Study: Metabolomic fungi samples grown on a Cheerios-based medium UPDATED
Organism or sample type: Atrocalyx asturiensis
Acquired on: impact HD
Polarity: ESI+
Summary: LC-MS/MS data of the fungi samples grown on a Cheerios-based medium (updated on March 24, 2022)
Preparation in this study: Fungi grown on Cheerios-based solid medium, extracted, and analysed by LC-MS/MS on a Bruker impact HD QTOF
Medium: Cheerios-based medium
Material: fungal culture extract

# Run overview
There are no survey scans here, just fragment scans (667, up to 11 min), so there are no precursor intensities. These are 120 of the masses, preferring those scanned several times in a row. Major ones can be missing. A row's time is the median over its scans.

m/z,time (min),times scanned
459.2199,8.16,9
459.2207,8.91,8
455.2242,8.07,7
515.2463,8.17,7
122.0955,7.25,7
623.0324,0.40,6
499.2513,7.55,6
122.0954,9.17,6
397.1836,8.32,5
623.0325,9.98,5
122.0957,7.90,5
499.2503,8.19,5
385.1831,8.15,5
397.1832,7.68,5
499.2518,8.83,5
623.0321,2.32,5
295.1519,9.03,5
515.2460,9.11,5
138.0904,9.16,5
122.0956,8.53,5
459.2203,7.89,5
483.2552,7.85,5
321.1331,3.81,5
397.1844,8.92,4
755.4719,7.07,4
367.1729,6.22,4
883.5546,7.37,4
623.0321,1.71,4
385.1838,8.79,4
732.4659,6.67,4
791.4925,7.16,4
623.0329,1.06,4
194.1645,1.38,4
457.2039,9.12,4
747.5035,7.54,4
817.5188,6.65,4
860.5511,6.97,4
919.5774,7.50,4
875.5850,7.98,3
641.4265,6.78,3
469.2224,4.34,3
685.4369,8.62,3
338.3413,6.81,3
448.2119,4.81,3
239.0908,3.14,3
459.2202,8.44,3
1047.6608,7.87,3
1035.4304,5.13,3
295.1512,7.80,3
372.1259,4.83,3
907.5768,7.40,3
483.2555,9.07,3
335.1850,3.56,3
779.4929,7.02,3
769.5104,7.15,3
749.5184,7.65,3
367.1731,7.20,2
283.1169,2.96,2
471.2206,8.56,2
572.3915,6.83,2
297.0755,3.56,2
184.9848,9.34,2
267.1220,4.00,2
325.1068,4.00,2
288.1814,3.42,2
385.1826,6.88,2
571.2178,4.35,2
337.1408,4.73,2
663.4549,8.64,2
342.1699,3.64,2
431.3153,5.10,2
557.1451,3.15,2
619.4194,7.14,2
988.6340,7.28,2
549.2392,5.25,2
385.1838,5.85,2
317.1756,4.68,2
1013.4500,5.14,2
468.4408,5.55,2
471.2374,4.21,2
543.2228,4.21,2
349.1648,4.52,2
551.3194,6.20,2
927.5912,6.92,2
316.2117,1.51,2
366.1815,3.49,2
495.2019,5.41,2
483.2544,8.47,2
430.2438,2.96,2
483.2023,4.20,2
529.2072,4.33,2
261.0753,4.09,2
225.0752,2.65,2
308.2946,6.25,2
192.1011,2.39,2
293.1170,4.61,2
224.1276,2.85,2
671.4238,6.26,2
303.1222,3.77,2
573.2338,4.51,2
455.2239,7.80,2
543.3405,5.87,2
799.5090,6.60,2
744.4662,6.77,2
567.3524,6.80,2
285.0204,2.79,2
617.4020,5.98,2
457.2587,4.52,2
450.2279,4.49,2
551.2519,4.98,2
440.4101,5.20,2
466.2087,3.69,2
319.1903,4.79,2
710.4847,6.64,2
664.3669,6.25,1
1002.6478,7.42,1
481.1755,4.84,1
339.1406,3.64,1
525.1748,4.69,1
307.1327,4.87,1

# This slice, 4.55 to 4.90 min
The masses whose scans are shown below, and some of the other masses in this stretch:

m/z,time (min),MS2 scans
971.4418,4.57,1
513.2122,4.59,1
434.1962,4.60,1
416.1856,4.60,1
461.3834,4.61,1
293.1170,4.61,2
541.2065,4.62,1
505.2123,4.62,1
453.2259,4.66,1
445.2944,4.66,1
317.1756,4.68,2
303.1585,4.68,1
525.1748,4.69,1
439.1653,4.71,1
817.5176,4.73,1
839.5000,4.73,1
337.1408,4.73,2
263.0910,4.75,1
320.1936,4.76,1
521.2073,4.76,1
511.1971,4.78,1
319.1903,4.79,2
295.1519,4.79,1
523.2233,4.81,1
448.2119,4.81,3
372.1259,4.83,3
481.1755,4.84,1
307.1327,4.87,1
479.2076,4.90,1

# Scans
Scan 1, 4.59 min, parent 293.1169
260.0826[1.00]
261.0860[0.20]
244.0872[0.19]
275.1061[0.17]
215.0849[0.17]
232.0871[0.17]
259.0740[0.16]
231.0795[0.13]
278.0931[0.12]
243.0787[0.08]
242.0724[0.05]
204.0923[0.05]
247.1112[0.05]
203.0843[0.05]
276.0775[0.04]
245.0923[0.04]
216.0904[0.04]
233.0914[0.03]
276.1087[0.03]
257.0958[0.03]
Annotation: C19H17O3+; most likely C19H16O3 as [M+H]+. No structure assigned.
Annotated peaks:
- 203.0843 C16H11+ (C3H6O3 lost)
- 215.0849 C17H11+ (C2H6O3 lost)
- 231.0795 C17H11O+ (C2H6O2 lost)
- 232.0871 C17H12O+•
- 243.0787 C18H11O+
- 244.0872 C18H12O+•
- 247.1112 C18H15O+ (CH2O2 lost)
- 259.0740 C18H11O2+
- 260.0826 C18H12O2+•
- 275.1061 C19H15O2+ (H2O lost)
- 278.0931 C18H14O3+•

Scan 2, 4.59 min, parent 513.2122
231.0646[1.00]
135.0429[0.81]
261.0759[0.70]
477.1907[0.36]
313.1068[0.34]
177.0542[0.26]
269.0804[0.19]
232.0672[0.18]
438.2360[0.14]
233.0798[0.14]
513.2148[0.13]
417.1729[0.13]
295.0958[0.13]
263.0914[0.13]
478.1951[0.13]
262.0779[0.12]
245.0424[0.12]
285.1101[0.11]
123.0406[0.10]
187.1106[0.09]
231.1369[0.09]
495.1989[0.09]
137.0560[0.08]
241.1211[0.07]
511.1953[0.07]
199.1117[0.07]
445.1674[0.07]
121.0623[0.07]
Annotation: Ion formula probably C28H33O9+.
Annotated peaks:
- 135.0429 C8H7O2+
- 177.0542 C10H9O3+
- 187.1106 C13H15O+
- 199.1117 C14H15O+
- 231.0646 C13H11O4+
- 231.1369 C15H19O2+
- 233.0798 C13H13O4+
- 241.1211 C16H17O2+
- 245.0424 C13H9O5+
- 261.0759 C14H13O5+
- 263.0914 C14H15O5+
- 269.0804 C16H13O4+
- 285.1101 C17H17O4+
- 295.0958 C18H15O4+
- 313.1068 C18H17O5+
- 477.1907 C28H29O7+ (2 H2O lost)
- 495.1989 C28H31O8+ (H2O lost)

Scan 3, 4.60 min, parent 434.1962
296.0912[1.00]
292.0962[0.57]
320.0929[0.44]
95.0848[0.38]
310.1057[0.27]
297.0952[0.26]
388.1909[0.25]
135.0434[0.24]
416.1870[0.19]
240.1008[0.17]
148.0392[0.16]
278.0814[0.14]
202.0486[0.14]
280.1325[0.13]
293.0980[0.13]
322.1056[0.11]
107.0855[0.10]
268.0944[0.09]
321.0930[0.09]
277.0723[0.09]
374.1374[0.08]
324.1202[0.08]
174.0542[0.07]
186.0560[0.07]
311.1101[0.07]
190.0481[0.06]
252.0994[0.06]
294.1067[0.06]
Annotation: Composition C26H28NO5+; not identified further.
Annotated peaks:
- 95.0848 C7H11+
- 107.0855 C8H11+
- 135.0434 C8H7O2+
- 148.0392 C8H6NO2+
- 174.0542 C10H8NO2+
- 190.0481 C10H8NO3+
- 202.0486 C11H8NO3+
- 240.1008 C15H14NO2+ (C11H14O3 lost)
- 252.0994 C16H14NO2+ (C10H14O3 lost)
- 268.0944 C16H14NO3+ (C10H14O2 lost)
- 278.0814 C17H12NO3+ (C9H16O2 lost)
- 280.1325 C18H18NO2+ (C8H10O3 lost)
- 292.0962 C18H14NO3+ (C8H14O2 lost)
- 296.0912 C17H14NO4+ (C9H14O lost)
- 310.1057 C18H16NO4+ (C8H12O lost)
- 322.1056 C19H16NO4+ (C7H12O lost)
- 324.1202 C19H18NO4+ (C7H10O lost)
- 374.1374 C23H20NO4+ (C3H8O lost)
- 388.1909 C25H26NO3+ (CH2O2 lost)

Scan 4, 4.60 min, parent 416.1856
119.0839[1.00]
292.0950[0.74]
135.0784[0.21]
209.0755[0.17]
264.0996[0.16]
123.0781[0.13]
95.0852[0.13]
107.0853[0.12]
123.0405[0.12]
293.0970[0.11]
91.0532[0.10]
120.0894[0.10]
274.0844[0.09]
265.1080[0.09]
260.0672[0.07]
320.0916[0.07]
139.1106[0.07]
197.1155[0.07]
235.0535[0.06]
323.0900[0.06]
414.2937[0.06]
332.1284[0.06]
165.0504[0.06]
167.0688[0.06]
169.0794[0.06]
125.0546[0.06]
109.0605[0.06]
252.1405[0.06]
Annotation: Composition C26H26NO4+; not identified further. Another ion of the same compound would help confirm this.
Annotated peaks:
- 91.0532 C7H7+
- 95.0852 C7H11+
- 107.0853 C8H11+
- 119.0839 C9H11+
- 135.0784 C9H11O+
- 139.1106 C9H15O+
- 167.0688 C9H11O3+
- 197.1155 C11H17O3+
- 260.0672 C17H10NO2+ (C9H16O2 lost)
- 264.0996 C17H14NO2+ (C9H12O2 lost)
- 274.0844 C18H12NO2+ (C8H14O2 lost)
- 292.0950 C18H14NO3+ (C8H12O lost)
- 320.0916 C19H14NO4+ (C7H12 lost)
- 332.1284 C21H18NO3+ (C5H8O lost)

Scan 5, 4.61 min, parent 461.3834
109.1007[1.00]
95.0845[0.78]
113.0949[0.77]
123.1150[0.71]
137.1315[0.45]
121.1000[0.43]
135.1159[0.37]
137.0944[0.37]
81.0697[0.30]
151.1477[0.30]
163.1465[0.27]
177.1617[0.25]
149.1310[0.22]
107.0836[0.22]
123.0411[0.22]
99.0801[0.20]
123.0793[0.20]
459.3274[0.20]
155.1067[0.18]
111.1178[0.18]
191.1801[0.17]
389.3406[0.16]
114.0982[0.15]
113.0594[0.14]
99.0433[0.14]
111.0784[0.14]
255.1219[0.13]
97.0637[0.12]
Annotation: Ion formula probably C26H53O6+. This scan alone may not settle the call.
Annotated peaks:
- 81.0697 C6H9+
- 95.0845 C7H11+
- 97.0637 C6H9O+
- 99.0433 C5H7O2+
- 99.0801 C6H11O+
- 107.0836 C8H11+
- 109.1007 C8H13+
- 113.0594 C6H9O2+
- 113.0949 C7H13O+
- 121.1000 C9H13+
- 123.0793 C8H11O+
- 123.1150 C9H15+
- 135.1159 C10H15+
- 137.0944 C9H13O+
- 137.1315 C10H17+
- 149.1310 C11H17+
- 151.1477 C11H19+
- 155.1067 C9H15O2+
- 163.1465 C12H19+
- 177.1617 C13H21+
- 389.3406 C26H45O2+

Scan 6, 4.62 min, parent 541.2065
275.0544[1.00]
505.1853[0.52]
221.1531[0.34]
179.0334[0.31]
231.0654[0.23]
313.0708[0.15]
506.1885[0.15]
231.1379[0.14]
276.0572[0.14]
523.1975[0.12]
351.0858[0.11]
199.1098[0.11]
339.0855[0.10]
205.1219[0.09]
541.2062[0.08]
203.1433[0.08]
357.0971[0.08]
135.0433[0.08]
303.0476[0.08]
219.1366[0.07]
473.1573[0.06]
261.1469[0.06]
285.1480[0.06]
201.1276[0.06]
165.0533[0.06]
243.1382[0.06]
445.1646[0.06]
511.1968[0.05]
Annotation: Tentative formulas, best first: C29H33O10+ 0.87. The first would be C29H32O10 as [M+H]+. If C29H33O10+: fragment formulas: 511.1968 C28H31O9+, 505.1853 C29H29O8+, 473.1573 C28H25O7+, 445.1646 C27H25O6+, 357.0971 C19H17O7+, 351.0858 C20H15O6+, 339.0855 C19H15O6+, 313.0708 C17H13O6+, 303.0476 C15H11O7+, 285.1480 C18H21O3+, 275.0544 C14H11O6+, 261.1469 C16H21O3+, 243.1382 C16H19O2+, 231.1379 C15H19O2+, 231.0654 C13H11O4+, 221.1531 C14H21O2+, 219.1366 C14H19O2+, 205.1219 C13H17O2+, 201.1276 C14H17O+, 199.1098 C14H15O+, 179.0334 C9H7O4+, 165.0533 C9H9O3+, 135.0433 C8H7O2+. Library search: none.

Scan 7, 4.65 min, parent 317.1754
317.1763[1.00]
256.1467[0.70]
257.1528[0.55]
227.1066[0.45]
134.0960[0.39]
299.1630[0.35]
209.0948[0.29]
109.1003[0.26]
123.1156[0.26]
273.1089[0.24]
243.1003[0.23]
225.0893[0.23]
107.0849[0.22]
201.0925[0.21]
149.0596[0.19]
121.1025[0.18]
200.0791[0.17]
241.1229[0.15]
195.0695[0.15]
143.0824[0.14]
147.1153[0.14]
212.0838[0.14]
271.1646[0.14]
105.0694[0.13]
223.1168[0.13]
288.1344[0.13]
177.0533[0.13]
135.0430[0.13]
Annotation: Precursor loses H2O to 299.1630, C2H4O2 to 257.1528. Small ions: 134.0960 C9H12N+, 123.1156 C9H15+, 109.1003 C8H13+, 107.0849 C8H11+, 105.0694 C8H9+. No confident formula. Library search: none.

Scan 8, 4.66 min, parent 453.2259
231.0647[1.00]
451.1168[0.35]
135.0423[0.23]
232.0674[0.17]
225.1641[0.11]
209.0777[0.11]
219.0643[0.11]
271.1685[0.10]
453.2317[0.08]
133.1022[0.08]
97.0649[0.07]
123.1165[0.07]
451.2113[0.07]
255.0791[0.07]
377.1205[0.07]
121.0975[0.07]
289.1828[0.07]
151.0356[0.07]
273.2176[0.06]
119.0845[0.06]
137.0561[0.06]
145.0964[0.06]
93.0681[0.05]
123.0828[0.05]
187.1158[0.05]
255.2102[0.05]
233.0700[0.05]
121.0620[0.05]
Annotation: Ion formula probably C25H34NaO6+. This scan alone may not settle the call.
Annotated peaks:
- 93.0681 C7H9+
- 97.0649 C6H9O+
- 119.0845 C9H11+
- 121.0620 C6H10NaO+
- 123.1165 C9H15+
- 135.0423 C8H7O2+
- 137.0561 C6H10NaO2+
- 151.0356 C6H8NaO3+
- 209.0777 C9H14NaO4+
- 219.0643 C12H11O4+
- 231.0647 C13H11O4+
- 255.2102 C19H27+ (C6H7NaO6 lost)
- 271.1685 C18H23O2+ (C7H11NaO4 lost)

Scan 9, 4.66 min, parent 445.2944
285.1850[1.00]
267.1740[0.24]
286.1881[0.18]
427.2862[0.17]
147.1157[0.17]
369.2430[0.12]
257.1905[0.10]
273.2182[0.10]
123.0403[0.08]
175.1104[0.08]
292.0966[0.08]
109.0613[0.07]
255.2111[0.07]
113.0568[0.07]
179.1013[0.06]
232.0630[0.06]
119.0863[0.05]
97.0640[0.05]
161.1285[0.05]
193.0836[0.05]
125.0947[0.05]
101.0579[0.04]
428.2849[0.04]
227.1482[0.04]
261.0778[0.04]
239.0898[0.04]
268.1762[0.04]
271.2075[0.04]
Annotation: Ion formula probably C27H41O5+. This scan alone may not settle the call.
Annotated peaks:
- 97.0640 C6H9O+
- 101.0579 C5H9O2+
- 125.0947 C8H13O+
- 147.1157 C11H15+
- 175.1104 C12H15O+
- 193.0836 C11H13O3+
- 239.0898 C12H15O5+
- 267.1740 C19H23O+ (C8H18O4 lost)
- 273.2182 C19H29O+ (C8H12O4 lost)
- 285.1850 C19H25O2+ (C8H16O3 lost)

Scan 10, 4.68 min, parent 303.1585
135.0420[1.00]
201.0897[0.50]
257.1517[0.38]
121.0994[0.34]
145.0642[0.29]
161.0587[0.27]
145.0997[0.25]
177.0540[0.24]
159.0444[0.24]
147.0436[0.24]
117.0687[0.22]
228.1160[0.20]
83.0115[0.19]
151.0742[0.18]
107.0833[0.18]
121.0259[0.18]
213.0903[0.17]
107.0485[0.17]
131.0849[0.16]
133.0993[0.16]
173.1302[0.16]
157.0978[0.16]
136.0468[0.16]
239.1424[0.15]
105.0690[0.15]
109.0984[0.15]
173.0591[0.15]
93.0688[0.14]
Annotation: Composition C18H23O4+; not identified further.
Annotated peaks:
- 83.0115 C4H3O2+
- 93.0688 C7H9+
- 105.0690 C8H9+ (C10H14O4 lost)
- 107.0485 C7H7O+ (C11H16O3 lost)
- 117.0687 C9H9+ (C9H14O4 lost)
- 121.0994 C9H13+ (C9H10O4 lost)
- 131.0849 C10H11+ (C8H12O4 lost)
- 133.0993 C10H13+ (C8H10O4 lost)
- 135.0420 C8H7O2+ (C10H16O2 lost)
- 145.0642 C10H9O+ (C8H14O3 lost)
- 145.0997 C11H13+ (C7H10O4 lost)
- 147.0436 C9H7O2+ (C9H16O2 lost)
- 151.0742 C9H11O2+ (C9H12O2 lost)
- 161.0587 C10H9O2+ (C8H14O2 lost)
- 173.0591 C11H9O2+ (C7H14O2 lost)
- 173.1302 C13H17+ (C5H6O4 lost)
- 177.0540 C10H9O3+ (C8H14O lost)
- 201.0897 C13H13O2+ (C5H10O2 lost)
- 213.0903 C14H13O2+ (C4H10O2 lost)
- 239.1424 C17H19O+ (CH2O2 + H2O lost)
- 257.1517 C17H21O2+ (CH2O2 lost)

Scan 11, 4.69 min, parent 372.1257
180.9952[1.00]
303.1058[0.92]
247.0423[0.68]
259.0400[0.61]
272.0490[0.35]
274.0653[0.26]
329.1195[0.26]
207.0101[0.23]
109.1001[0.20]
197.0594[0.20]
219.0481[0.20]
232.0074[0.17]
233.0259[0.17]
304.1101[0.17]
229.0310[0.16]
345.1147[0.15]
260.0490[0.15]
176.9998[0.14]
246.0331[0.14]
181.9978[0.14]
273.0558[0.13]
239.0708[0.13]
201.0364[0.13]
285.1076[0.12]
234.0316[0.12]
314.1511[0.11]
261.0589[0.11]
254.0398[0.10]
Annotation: Precursor loses HNCO to 329.1195. Small ions: 109.1001 C8H13+. Tentative formulas, best first: C14H23NNaO9+ 0.18. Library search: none.

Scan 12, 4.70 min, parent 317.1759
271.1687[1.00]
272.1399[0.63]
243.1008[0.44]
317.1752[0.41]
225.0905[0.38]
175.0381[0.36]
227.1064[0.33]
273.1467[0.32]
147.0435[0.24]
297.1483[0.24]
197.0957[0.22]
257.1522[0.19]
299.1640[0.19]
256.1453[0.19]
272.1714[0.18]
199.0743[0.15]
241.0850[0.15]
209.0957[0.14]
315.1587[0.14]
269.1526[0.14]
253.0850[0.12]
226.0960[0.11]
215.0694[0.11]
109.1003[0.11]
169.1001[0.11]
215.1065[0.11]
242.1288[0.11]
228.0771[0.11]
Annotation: C19H25O4+; most likely C19H24O4 as [M+H]+. No structure assigned.
Annotated peaks:
- 109.1003 C8H13+
- 147.0435 C9H7O2+ (C10H18O2 lost)
- 169.1001 C13H13+ (C6H12O4 lost)
- 175.0381 C10H7O3+ (C9H18O lost)
- 197.0957 C14H13O+ (C5H12O3 lost)
- 199.0743 C13H11O2+ (C6H14O2 lost)
- 215.0694 C13H11O3+ (C6H14O lost)
- 215.1065 C14H15O2+ (C5H10O2 lost)
- 227.1064 C15H15O2+ (C4H10O2 lost)
- 228.0771 C14H12O3+•
- 242.1288 C16H18O2+•
- 243.1008 C15H15O3+ (C4H10O lost)
- 256.1453 C17H20O2+•
- 257.1522 C17H21O2+ (C2H4O2 lost)
- 269.1526 C18H21O2+ (CH4O2 lost)
- 271.1687 C18H23O2+ (CH2O2 lost)
- 272.1399 C17H20O3+•
- 273.1467 C17H21O3+ (C2H4O lost)
- 299.1640 C19H23O3+ (H2O lost)
- 317.1752 C19H25O4+ (precursor)

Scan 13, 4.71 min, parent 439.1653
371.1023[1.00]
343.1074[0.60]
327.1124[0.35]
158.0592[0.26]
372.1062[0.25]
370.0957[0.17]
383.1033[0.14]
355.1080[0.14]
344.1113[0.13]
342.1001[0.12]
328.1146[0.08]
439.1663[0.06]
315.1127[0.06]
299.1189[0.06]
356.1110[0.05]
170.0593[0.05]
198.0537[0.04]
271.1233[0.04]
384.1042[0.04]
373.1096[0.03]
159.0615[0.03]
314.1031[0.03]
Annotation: C27H23N2O4+; most likely C27H22N2O4 as [M+H]+. No structure assigned.

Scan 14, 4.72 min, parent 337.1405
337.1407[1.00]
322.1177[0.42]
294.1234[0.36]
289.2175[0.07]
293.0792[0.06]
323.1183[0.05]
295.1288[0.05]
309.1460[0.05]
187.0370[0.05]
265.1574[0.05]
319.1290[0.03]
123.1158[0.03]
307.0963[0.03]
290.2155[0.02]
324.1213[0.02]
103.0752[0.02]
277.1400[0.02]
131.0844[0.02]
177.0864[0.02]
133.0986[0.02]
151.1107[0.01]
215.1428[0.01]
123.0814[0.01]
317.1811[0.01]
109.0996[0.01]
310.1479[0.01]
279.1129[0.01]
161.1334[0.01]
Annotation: Ion formula probably C19H22NaO4+.

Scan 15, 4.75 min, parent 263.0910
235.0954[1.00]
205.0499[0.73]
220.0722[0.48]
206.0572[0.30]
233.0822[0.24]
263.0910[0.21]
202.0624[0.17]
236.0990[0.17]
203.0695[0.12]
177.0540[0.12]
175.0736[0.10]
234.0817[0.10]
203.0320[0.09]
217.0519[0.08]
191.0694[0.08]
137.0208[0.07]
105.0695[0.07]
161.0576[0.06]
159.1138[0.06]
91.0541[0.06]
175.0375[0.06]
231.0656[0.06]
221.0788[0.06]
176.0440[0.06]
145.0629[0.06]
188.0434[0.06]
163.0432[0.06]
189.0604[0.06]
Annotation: C14H15O5+; most likely C14H14O5 as [M+H]+. No structure assigned.
Annotated peaks:
- 91.0541 C7H7+ (C7H8O5 lost)
- 105.0695 C8H9+ (C6H6O5 lost)
- 145.0629 C10H9O+ (C4H6O4 lost)
- 161.0576 C10H9O2+ (C4H6O3 lost)
- 175.0375 C10H7O3+ (C4H8O2 lost)
- 175.0736 C11H11O2+ (C3H4O3 lost)
- 177.0540 C10H9O3+ (C4H6O2 lost)
- 191.0694 C11H11O3+ (C3H4O2 lost)
- 202.0624 C12H10O3+•
- 203.0320 C11H7O4+ (C3H8O lost)
- 203.0695 C12H11O3+ (C2H4O2 lost)
- 206.0572 C11H10O4+•
- 220.0722 C12H12O4+•
- 221.0788 C12H13O4+ (C2H2O lost)
- 235.0954 C13H15O4+ (CO lost)
- 263.0910 C14H15O5+ (precursor)

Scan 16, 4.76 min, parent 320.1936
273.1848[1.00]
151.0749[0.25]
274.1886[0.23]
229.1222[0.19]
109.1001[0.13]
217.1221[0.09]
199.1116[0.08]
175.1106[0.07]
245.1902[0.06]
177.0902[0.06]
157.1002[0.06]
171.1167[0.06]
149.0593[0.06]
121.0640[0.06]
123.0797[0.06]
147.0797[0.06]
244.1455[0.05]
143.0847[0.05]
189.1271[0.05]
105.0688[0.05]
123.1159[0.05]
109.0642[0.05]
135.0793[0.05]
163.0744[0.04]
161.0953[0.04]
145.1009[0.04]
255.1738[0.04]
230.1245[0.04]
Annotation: Ion formula probably C19H27O4+. What was isolated is the M+1 isotope of that ion.

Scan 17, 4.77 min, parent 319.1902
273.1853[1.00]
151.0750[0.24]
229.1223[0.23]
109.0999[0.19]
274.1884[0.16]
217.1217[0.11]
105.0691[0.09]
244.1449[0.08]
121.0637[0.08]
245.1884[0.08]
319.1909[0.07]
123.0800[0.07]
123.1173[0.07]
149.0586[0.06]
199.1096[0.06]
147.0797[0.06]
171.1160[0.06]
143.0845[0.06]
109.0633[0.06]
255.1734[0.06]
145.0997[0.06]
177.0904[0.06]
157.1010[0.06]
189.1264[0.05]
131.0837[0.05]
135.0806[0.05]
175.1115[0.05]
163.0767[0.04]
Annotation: C19H27O4+; most likely C19H26O4 as [M+H]+. No structure assigned.
Annotated peaks:
- 105.0691 C8H9+
- 109.0633 C7H9O+
- 109.0999 C8H13+
- 121.0637 C8H9O+ (C11H18O3 lost)
- 123.0800 C8H11O+ (C11H16O3 lost)
- 131.0837 C10H11+ (C9H16O4 lost)
- 135.0806 C9H11O+ (C10H16O3 lost)
- 143.0845 C11H11+ (C8H16O4 lost)
- 145.0997 C11H13+ (C8H14O4 lost)
- 147.0797 C10H11O+ (C9H16O3 lost)
- 149.0586 C9H9O2+ (C10H18O2 lost)
- 151.0750 C9H11O2+ (C10H16O2 lost)
- 157.1010 C12H13+ (C7H14O4 lost)
- 171.1160 C13H15+ (C6H12O4 lost)
- 175.1115 C12H15O+ (C7H12O3 lost)
- 177.0904 C11H13O2+ (C8H14O2 lost)
- 189.1264 C13H17O+ (C6H10O3 lost)
- 199.1096 C14H15O+ (C5H12O3 lost)
- 217.1217 C14H17O2+ (C5H10O2 lost)
- 229.1223 C15H17O2+ (C4H10O2 lost)
- 245.1884 C17H25O+ (C2H2O3 lost)
- 255.1734 C18H23O+ (CH2O2 + H2O lost)
- 273.1853 C18H25O2+ (CH2O2 lost)
- 319.1909 C19H27O4+ (precursor)

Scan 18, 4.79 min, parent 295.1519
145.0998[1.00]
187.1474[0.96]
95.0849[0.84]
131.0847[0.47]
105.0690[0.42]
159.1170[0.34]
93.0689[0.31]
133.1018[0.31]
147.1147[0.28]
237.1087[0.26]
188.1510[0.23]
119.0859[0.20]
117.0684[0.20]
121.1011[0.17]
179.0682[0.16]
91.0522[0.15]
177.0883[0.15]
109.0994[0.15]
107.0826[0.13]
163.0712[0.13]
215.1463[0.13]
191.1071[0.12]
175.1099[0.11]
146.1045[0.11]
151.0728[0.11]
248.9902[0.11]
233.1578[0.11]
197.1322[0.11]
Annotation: Ion formula probably C16H23O5+. This spectrum alone may not be enough to confirm it.
Annotated peaks:
- 93.0689 C7H9+
- 95.0849 C7H11+
- 105.0690 C8H9+ (C8H14O5 lost)
- 109.0994 C8H13+ (C8H10O5 lost)
- 117.0684 C9H9+ (C7H14O5 lost)
- 119.0859 C9H11+ (C7H12O5 lost)
- 121.1011 C9H13+ (C7H10O5 lost)
- 131.0847 C10H11+ (C6H12O5 lost)
- 145.0998 C11H13+ (C5H10O5 lost)
- 147.1147 C11H15+ (C5H8O5 lost)
- 159.1170 C12H15+ (C4H8O5 lost)
- 175.1099 C12H15O+ (C4H8O4 lost)
- 179.0682 C10H11O3+ (C6H12O2 lost)
- 187.1474 C14H19+ (C2H4O5 lost)
- 197.1322 C15H17+

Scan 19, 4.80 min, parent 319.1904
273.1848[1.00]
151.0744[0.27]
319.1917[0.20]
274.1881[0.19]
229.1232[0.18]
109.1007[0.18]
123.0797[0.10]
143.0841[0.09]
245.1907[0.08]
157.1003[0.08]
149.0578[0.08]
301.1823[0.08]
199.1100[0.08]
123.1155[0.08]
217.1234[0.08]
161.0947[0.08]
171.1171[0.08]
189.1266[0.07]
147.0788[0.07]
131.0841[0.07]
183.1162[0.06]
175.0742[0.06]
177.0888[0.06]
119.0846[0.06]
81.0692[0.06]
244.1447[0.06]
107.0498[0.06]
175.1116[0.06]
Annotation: C19H27O4+; most likely C19H26O4 as [M+H]+. No structure assigned.
Annotated peaks:
- 81.0692 C6H9+
- 109.1007 C8H13+
- 119.0846 C9H11+
- 123.0797 C8H11O+ (C11H16O3 lost)
- 123.1155 C9H15+ (C10H12O4 lost)
- 131.0841 C10H11+ (C9H16O4 lost)
- 143.0841 C11H11+ (C8H16O4 lost)
- 147.0788 C10H11O+ (C9H16O3 lost)
- 149.0578 C9H9O2+ (C10H18O2 lost)
- 151.0744 C9H11O2+ (C10H16O2 lost)
- 157.1003 C12H13+ (C7H14O4 lost)
- 161.0947 C11H13O+ (C8H14O3 lost)
- 175.0742 C11H11O2+ (C8H16O2 lost)
- 175.1116 C12H15O+ (C7H12O3 lost)
- 177.0888 C11H13O2+ (C8H14O2 lost)
- 183.1162 C14H15+ (C5H12O4 lost)
- 189.1266 C13H17O+ (C6H10O3 lost)
- 199.1100 C14H15O+ (C5H12O3 lost)
- 273.1848 C18H25O2+ (CH2O2 lost)
- 319.1917 C19H27O4+ (precursor)

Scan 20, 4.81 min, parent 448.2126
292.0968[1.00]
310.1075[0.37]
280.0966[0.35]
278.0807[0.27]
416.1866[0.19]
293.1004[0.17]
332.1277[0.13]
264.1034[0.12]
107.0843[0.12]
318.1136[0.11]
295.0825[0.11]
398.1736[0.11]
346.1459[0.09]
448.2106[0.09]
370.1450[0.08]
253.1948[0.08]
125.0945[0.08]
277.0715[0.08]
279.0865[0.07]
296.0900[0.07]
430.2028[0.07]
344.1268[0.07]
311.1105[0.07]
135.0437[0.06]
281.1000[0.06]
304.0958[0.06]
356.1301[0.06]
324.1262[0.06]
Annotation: Composition C27H30NO5+; not identified further. Likely class: Quinolines and derivatives.
Annotated peaks:
- 107.0843 C8H11+
- 125.0945 C8H13O+
- 135.0437 C8H7O2+
- 253.1948 C19H25+ (C8H5NO5 lost)
- 278.0807 C17H12NO3+ (C10H18O2 lost)
- 280.0966 C17H14NO3+ (C10H16O2 lost)
- 292.0968 C18H14NO3+ (C9H16O2 lost)
- 295.0825 C17H13NO4+•
- 296.0900 C17H14NO4+ (C10H16O lost)
- 304.0958 C19H14NO3+ (C8H16O2 lost)
- 310.1075 C18H16NO4+ (C9H14O lost)
- 332.1277 C21H18NO3+ (C6H12O2 lost)
- 344.1268 C22H18NO3+ (C5H12O2 lost)
- 398.1736 C26H24NO3+
- 448.2106 C27H30NO5+ (precursor)

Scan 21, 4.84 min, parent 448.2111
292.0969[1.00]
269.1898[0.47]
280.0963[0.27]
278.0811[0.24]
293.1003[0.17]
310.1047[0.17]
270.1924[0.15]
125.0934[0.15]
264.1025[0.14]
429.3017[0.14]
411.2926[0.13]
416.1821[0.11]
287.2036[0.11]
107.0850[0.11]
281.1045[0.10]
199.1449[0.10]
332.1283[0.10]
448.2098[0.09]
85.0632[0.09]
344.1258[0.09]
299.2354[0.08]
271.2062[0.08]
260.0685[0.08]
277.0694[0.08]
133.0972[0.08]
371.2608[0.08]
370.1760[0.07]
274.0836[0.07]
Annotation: Composition C27H30NO5+; not identified further. Likely class: Quinolines and derivatives.
Ranked candidates for C27H31NO6 [M+H-H2O]+:
- COc1ccc(C2(O)c3c(ccc(C=CC(C)=CCC4OC4(C)C)c3O)NC(=O)C2OC)cc1 0.07
- Aspoquinolone B, COc1ccc(C2(O)c3c(ccc(C=CC4(C)OC(C)(C)C5CC54)c3O)NC(=O)C2OC)cc1 0.05
- Pesimquinolone H, C=C(C)C1CCC(C)(C=Cc2ccc3c(c2O)C(O)(c2ccc(OC)cc2)C(OC)C(=O)N3)O1 0.05
- none of these 0.83
Annotated peaks:
- 85.0632 C5H9O+
- 107.0850 C8H11+
- 260.0685 C17H10NO2+ (C10H20O3 lost)
- 269.1898 C19H25O+ (C8H5NO4 lost)
- 274.0836 C18H12NO2+ (C9H18O3 lost)
- 278.0811 C17H12NO3+ (C10H18O2 lost)
- 280.0963 C17H14NO3+ (C10H16O2 lost)
- 281.1045 C17H15NO3+•
- 292.0969 C18H14NO3+ (C9H16O2 lost)
- 310.1047 C18H16NO4+ (C9H14O lost)
- 332.1283 C21H18NO3+ (C6H12O2 lost)
- 344.1258 C22H18NO3+ (C5H12O2 lost)
- 370.1760 C25H24NO2+ (C2H6O3 lost)
- 416.1821 C26H26NO4+ (CH4O lost)
- 448.2098 C27H30NO5+ (precursor)

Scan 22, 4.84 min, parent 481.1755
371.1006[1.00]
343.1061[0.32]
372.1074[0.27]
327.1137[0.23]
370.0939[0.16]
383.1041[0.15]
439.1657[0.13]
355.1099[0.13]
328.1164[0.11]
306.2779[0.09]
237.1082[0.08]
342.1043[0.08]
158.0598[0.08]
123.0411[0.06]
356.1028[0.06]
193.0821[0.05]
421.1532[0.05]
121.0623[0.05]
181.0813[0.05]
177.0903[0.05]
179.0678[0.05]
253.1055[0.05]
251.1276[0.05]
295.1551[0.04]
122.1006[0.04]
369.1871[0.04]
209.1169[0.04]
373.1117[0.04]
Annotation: Ion formula probably C29H25N2O5+.
Ranked candidates for C29H24N2O5 [M+H]+:
- C=CC(C)(C)c1[nH]c2ccccc2c1C1=C(O)C(=O)C(c2c[nH]c3ccccc23)=C(OC(C)=O)C1=O (in silico) 0.05
- CC(=O)OC1=C(c2c(CC=C(C)C)[nH]c3ccccc23)C(=O)C(O)=C(c2c[nH]c3ccccc23)C1=O (in silico) 0.03
- C=CC(C)(C)c1[nH]c2ccccc2c1C1=C(OC(C)=O)C(=O)C(c2c[nH]c3ccccc23)=C(O)C1=O (in silico) 0.03
- none of these 0.89
Annotated peaks:
- 158.0598 C10H8NO+
- 177.0903 C11H13O2+
- 179.0678 C10H11O3+
- 181.0813 C5H13N2O5+
- 193.0821 C6H13N2O5+
- 253.1055 C13H17O5+
- 327.1137 C26H15+ (C3H10N2O5 lost)
- 343.1061 C21H15N2O3+ (C8H10O2 lost)
- 355.1099 C27H15O+
- 356.1028 C26H14NO+
- 371.1006 C22H15N2O4+ (C7H10O lost)
- 372.1074 C22H16N2O4+•
- 383.1041 C28H15O2+
- 421.1532 C27H21N2O3+ (C2H4O2 lost)
- 439.1657 C27H23N2O4+ (C2H2O lost)

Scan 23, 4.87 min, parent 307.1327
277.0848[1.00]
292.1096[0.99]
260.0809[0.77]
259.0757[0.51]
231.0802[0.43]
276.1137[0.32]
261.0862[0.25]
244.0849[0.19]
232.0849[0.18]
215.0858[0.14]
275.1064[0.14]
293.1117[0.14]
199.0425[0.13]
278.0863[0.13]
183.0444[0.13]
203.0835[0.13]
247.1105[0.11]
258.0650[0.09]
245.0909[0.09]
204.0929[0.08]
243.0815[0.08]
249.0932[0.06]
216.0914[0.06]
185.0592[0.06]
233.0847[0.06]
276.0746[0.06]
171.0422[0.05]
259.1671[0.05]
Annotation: C20H19O3+; most likely C20H18O3 as [M+H]+. No structure assigned.
Annotated peaks:
- 171.0422 C11H7O2+ (C9H12O lost)
- 185.0592 C12H9O2+ (C8H10O lost)
- 203.0835 C16H11+ (C4H8O3 lost)
- 215.0858 C17H11+ (C3H8O3 lost)
- 231.0802 C17H11O+ (C3H8O2 lost)
- 244.0849 C18H12O+•
- 247.1105 C18H15O+ (C2H4O2 lost)
- 260.0809 C18H12O2+•
- 275.1064 C19H15O2+ (CH4O lost)
- 276.1137 C19H16O2+•
- 277.0848 C18H13O3+ (C2H6 lost)
- 292.1096 C19H16O3+•

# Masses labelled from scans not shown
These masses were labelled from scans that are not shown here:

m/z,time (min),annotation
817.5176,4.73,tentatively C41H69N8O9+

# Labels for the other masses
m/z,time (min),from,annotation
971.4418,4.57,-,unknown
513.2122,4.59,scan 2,tentatively C28H33O9+
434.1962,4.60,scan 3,C26H28NO5+
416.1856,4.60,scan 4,probably C26H26NO4+
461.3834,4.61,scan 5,tentatively C26H53O6+
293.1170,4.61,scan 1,probably C19H16O3 [M+H]+
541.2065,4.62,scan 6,unknown
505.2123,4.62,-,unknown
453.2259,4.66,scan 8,tentatively C25H34NaO6+
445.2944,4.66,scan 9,tentatively C27H41O5+
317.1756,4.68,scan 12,probably C19H24O4 [M+H]+
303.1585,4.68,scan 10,C18H23O4+
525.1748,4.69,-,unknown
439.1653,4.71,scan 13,probably C27H22N2O4 [M+H]+
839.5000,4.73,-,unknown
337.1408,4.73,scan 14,tentatively C19H22NaO4+
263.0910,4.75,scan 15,probably C14H14O5 [M+H]+
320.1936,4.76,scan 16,perhaps an isotope peak of C19H27O4+
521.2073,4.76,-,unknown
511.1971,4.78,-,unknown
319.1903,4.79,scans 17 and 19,probably C19H26O4 [M+H]+
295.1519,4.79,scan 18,tentatively C16H23O5+
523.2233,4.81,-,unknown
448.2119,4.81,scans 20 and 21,C27H30NO5+
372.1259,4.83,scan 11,unknown
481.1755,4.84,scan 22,tentatively C29H25N2O5+
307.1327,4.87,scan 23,probably C20H18O3 [M+H]+
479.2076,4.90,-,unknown